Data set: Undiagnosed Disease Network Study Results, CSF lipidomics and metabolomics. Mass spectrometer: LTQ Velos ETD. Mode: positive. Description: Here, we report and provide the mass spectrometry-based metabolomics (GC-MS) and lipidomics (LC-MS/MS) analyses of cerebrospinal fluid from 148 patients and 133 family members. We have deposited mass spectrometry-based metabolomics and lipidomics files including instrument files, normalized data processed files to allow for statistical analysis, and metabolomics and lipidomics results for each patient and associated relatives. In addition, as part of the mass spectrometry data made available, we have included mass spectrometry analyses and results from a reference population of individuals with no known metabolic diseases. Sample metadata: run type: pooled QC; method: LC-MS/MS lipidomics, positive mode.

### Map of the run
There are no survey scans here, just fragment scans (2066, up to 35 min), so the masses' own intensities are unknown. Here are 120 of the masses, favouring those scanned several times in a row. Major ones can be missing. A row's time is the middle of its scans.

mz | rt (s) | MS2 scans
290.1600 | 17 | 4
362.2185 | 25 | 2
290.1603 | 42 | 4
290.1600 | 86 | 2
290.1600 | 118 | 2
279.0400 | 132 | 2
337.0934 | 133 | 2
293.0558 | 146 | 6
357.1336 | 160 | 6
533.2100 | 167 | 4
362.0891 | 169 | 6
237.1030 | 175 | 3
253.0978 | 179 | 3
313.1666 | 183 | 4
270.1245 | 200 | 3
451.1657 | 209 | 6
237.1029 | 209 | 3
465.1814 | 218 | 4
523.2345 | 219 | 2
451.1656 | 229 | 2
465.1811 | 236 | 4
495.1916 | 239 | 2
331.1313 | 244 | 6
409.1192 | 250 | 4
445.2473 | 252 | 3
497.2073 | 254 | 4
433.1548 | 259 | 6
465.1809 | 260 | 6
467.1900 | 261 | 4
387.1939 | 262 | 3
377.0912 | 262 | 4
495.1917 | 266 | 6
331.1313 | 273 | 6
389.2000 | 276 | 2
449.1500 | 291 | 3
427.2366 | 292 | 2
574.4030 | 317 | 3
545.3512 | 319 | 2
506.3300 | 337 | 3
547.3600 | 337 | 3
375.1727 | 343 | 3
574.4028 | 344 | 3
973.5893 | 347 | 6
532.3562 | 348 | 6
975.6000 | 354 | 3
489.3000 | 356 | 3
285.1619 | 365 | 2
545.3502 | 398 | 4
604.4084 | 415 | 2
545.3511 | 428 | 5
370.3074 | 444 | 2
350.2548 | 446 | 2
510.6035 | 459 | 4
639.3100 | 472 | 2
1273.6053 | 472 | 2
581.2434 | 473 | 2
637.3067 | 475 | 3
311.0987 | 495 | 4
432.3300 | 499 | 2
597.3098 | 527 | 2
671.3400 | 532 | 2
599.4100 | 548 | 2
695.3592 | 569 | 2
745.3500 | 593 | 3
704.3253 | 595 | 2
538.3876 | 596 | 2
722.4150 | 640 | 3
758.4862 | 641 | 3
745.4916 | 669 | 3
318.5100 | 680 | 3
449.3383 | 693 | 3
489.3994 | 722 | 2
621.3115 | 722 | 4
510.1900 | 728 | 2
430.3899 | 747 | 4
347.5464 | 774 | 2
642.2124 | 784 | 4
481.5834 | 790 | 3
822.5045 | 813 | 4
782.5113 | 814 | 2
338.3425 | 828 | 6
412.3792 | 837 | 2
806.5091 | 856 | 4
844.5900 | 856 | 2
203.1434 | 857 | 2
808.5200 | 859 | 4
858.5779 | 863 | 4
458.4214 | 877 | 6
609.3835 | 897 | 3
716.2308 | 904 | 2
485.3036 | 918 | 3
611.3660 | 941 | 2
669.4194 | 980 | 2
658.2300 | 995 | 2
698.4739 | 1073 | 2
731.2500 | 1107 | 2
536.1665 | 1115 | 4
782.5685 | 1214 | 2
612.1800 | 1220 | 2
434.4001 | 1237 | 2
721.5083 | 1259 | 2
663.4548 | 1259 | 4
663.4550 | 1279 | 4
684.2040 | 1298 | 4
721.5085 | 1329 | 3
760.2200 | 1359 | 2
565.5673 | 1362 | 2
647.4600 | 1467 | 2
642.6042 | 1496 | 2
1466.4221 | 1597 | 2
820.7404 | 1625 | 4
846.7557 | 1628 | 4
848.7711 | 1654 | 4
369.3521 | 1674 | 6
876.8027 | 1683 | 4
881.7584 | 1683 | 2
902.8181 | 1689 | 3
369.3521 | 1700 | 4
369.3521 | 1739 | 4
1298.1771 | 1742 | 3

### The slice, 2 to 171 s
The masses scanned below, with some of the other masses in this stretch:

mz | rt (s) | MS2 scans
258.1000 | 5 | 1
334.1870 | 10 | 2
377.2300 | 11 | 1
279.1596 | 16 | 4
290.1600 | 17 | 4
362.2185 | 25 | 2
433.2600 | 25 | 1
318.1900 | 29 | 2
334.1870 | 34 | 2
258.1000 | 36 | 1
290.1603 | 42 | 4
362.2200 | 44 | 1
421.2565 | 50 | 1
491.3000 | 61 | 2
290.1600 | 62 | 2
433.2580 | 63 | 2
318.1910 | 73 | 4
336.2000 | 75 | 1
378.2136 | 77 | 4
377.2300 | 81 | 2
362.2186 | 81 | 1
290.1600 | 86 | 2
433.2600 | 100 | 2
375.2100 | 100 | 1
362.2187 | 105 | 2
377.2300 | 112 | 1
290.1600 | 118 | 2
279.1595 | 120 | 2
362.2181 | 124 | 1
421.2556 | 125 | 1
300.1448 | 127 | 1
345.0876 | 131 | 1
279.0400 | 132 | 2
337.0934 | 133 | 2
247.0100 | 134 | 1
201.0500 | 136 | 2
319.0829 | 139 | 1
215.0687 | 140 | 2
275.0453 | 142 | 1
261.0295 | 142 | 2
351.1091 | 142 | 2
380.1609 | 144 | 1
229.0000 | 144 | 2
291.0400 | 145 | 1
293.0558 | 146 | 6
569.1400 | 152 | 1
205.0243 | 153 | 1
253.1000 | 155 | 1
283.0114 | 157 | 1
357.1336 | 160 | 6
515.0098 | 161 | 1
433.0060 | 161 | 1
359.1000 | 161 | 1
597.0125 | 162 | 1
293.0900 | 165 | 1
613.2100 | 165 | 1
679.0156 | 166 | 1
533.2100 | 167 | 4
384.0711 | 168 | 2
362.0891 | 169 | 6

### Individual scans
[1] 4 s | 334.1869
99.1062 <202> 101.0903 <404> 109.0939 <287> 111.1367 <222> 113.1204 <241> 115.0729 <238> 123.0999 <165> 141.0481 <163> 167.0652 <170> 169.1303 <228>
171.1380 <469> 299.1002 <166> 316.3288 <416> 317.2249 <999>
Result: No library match. No confident formula. Small ions: 171.1380 C10H19O2+.

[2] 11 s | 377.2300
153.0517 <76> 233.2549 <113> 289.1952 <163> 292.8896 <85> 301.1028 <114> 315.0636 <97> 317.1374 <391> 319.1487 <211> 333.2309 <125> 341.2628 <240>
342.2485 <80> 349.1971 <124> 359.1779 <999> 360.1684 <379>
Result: Best ion formula, uncertain: C20H34NaO5+. This scan alone may not settle the call. Much of the strong signal is not assigned to this ion.

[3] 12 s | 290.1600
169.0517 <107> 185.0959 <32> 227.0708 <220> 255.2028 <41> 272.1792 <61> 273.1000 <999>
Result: Ion formula C13H24NO6+; adduct and structure open. This scan alone may not settle the call. Much of the strong signal is not assigned to this ion.

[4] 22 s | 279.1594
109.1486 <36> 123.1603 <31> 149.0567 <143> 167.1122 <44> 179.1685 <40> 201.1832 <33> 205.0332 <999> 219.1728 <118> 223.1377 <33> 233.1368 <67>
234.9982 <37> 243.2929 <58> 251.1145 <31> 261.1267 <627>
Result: Ion formula C16H23O4+; adduct and structure open. This scan alone may not settle the call. Much of the strong signal is not assigned to this ion.

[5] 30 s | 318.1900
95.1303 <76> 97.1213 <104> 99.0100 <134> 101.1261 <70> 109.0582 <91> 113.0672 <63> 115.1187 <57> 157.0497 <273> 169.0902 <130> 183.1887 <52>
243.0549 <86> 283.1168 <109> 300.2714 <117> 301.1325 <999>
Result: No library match. No confident formula. Small ions: 157.0497 C7H9O4+.

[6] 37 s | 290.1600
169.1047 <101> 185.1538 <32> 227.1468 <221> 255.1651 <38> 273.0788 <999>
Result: Ion formula C13H24NO6+; adduct and structure open. This scan alone may not settle the call. Much of the strong signal is not assigned to this ion.

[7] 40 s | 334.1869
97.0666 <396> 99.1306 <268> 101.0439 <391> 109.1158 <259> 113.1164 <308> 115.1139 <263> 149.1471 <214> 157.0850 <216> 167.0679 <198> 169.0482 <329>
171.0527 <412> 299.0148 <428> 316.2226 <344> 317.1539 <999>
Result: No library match. No confident formula.

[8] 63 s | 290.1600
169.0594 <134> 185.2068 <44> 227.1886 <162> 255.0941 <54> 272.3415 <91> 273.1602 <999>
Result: Ion formula C13H24NO6+; adduct and structure open. This scan alone may not settle the call. Much of the strong signal is not assigned to this ion.

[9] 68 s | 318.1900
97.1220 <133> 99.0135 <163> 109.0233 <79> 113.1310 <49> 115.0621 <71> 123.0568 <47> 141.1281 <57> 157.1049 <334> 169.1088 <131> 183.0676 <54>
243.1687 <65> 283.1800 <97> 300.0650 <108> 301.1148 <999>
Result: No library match. No confident formula. Small ions: 169.1088 C7H13N4O+, 141.1281 C9H17O+.

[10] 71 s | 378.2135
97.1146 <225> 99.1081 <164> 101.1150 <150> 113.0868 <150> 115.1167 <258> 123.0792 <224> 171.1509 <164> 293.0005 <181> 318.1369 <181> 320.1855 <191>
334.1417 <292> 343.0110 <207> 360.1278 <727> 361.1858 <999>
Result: Best ion formula, uncertain: C17H32NO8+. This scan alone may not settle the call.

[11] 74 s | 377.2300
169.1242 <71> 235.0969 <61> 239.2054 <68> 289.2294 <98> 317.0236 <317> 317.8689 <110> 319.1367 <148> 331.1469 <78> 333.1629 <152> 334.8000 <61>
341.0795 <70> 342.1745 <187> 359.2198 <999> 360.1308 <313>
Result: Best ion formula, uncertain: C20H34NaO5+.

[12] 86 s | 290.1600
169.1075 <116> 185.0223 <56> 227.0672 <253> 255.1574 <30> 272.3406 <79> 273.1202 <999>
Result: Ion formula C13H24NO6+; adduct and structure open. This scan alone may not settle the call.

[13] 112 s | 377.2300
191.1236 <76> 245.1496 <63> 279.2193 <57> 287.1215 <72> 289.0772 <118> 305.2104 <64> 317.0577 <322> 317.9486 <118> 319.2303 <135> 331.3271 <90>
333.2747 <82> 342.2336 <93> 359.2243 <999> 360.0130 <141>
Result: Best ion formula, uncertain: C20H34NaO5+.

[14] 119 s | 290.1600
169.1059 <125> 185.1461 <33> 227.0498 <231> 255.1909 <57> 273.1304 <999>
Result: Best ion formula, uncertain: C13H24NO6+. This scan alone may not settle the call.

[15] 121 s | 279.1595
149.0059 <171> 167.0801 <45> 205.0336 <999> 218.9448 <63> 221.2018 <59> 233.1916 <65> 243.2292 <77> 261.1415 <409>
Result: Ion formula C16H23O4+; adduct and structure open. This scan alone may not settle the call. Much of the strong signal is not assigned to this ion.

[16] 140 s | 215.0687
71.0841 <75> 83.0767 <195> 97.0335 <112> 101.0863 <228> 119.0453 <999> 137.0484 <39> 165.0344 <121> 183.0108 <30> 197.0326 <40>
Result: Best ion formula, uncertain: C11H12NaO3+. This scan alone may not settle the call.

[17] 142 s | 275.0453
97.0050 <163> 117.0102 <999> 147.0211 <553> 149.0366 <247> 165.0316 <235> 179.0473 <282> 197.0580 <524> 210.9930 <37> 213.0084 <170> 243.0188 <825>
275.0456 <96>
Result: Likely calcium adduct ion: CaC10H14NO4Na+. (p = 0.61)

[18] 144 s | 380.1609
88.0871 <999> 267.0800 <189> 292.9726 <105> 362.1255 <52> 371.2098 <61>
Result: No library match. Tentative formulas, best first: C21H22N3O4+, score 0.55. The first would be C21H21N3O4 as [M+H]+. Small ions: 88.0871 C3H10N3+.

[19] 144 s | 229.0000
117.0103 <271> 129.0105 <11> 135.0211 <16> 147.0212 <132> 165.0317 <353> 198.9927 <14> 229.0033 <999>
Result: Likely calcium adduct ion: CaC5H7N3O5+. (p = 0.56)

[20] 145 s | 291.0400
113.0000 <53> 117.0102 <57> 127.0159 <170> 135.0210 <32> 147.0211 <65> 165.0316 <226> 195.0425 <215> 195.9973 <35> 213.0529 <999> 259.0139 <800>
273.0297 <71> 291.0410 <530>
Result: Likely metal adduct ion. (p = 0.50)

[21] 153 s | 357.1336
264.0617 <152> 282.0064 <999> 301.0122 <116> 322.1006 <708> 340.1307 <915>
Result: Ion formula C12H25N2O8S+; adduct and structure open. This scan alone may not settle the call.

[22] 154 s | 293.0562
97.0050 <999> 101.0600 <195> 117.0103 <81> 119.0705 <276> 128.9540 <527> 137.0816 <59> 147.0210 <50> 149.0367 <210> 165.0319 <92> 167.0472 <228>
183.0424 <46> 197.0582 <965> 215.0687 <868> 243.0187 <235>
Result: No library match. No confident formula. Small ions: 137.0816 C5H13O4+, 101.0600 C5H9O2+.

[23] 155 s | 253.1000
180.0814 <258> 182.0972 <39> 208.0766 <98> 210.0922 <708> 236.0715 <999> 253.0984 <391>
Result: Tentatively Oxcarbazepine, NC(=O)N1c2ccccc2CC(=O)c2ccccc21 (C15H12N2O2, [M+H]+). (p = 0.63).
Candidates for C15H12N2O2 [M+H]+, with the chance of each: 0.63 Oxcarbazepine, NC(=O)N1c2ccccc2CC(=O)c2ccccc21; 0.06 Carbamazepine-10,11-epoxide, NC(=O)N1c2ccccc2C2OC2c2ccccc21; 0.05 2-Hydroxycarbamazepine, NC(=O)N1c2ccccc2C=Cc2cc(O)ccc21; 0.26 other
Annotated peaks: 180.0814 C13H10N+ (loss of C2H3NO2); 208.0766 C14H10NO+ (loss of CH3NO); 210.0922 C14H12NO+ (loss of HNCO); 236.0715 C15H10NO2+ (loss of NH3); 253.0984 C15H13N2O2+ precursor

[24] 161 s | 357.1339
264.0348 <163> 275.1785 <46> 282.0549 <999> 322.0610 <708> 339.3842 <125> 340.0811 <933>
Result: Ion formula C12H25N2O8S+; adduct and structure open. This scan alone may not settle the call. Much of the strong signal is not assigned to this ion.

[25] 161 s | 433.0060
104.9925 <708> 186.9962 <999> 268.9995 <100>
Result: Likely salt cluster ion: C10H15O10Na6+. (p = 0.87)

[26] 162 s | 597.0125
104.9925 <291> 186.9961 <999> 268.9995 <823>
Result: Likely salt cluster ion: C14H21O14Na8+. (p = 0.94)

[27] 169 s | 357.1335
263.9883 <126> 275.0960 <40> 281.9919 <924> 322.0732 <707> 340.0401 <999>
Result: Ion formula C12H25N2O8S+; adduct and structure open. This scan alone may not settle the call. Much of the strong signal is not assigned to this ion.

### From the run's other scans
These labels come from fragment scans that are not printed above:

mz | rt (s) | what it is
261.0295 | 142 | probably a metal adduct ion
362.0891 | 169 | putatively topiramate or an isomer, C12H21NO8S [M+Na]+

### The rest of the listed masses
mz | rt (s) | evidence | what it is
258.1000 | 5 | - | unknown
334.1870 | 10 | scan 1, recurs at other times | unknown (perhaps background, or a peak's tail)
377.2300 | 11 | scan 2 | tentatively C20H34NaO5+ (the spectrum may be mixed)
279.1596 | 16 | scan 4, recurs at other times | probably C16H23O4+ (the spectrum may be mixed) (perhaps background, or a peak's tail)
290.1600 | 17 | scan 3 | probably C13H24NO6+ (the spectrum may be mixed)
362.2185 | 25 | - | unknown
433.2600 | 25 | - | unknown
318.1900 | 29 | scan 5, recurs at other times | unknown (perhaps background, or a peak's tail)
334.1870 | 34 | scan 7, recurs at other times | unknown (perhaps background, or a peak's tail)
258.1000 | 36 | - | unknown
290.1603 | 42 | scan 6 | probably C13H24NO6+ (the spectrum may be mixed)
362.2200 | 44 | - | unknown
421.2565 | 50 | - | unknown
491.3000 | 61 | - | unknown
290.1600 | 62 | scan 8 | probably C13H24NO6+ (the spectrum may be mixed)
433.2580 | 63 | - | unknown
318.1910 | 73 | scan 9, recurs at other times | unknown (perhaps background, or a peak's tail)
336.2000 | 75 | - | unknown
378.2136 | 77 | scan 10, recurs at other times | tentatively C17H32NO8+ (perhaps background, or a peak's tail)
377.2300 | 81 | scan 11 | tentatively C20H34NaO5+
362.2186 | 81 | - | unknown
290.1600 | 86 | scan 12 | probably C13H24NO6+
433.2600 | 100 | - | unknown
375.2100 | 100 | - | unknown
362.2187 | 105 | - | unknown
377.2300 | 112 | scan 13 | tentatively C20H34NaO5+
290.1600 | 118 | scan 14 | tentatively C13H24NO6+
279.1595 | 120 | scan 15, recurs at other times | probably C16H23O4+ (the spectrum may be mixed) (perhaps background, or a peak's tail)
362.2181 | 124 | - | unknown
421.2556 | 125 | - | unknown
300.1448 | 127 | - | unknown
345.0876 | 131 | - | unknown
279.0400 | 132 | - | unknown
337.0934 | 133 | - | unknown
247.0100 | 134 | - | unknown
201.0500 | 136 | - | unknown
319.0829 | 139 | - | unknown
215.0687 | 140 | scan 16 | tentatively C11H12NaO3+
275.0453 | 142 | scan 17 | probably a calcium adduct ion
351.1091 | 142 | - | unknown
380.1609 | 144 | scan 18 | unknown
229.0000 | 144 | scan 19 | probably a calcium adduct ion
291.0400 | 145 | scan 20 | probably a metal adduct ion
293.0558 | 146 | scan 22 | unknown
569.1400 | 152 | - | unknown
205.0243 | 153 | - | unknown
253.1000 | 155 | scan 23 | tentatively Oxcarbazepine, C15H12N2O2 [M+H]+
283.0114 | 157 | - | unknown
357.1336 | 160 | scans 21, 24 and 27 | probably C12H25N2O8S+
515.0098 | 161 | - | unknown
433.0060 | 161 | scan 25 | probably a salt cluster ion
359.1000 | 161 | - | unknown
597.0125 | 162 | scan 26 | probably a salt cluster ion
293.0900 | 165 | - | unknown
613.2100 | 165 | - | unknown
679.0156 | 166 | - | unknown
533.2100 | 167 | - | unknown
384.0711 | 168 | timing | probably [M+2Na-H]+ of the molecule that gives 362.0891 (putatively topiramate or an isomer)

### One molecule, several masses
- At 169 s, 2 masses probably come from one molecule, putatively topiramate or an isomer (C12H21NO8S): 362.0891 [M+Na]+ and 384.0711 [M+2Na-H]+.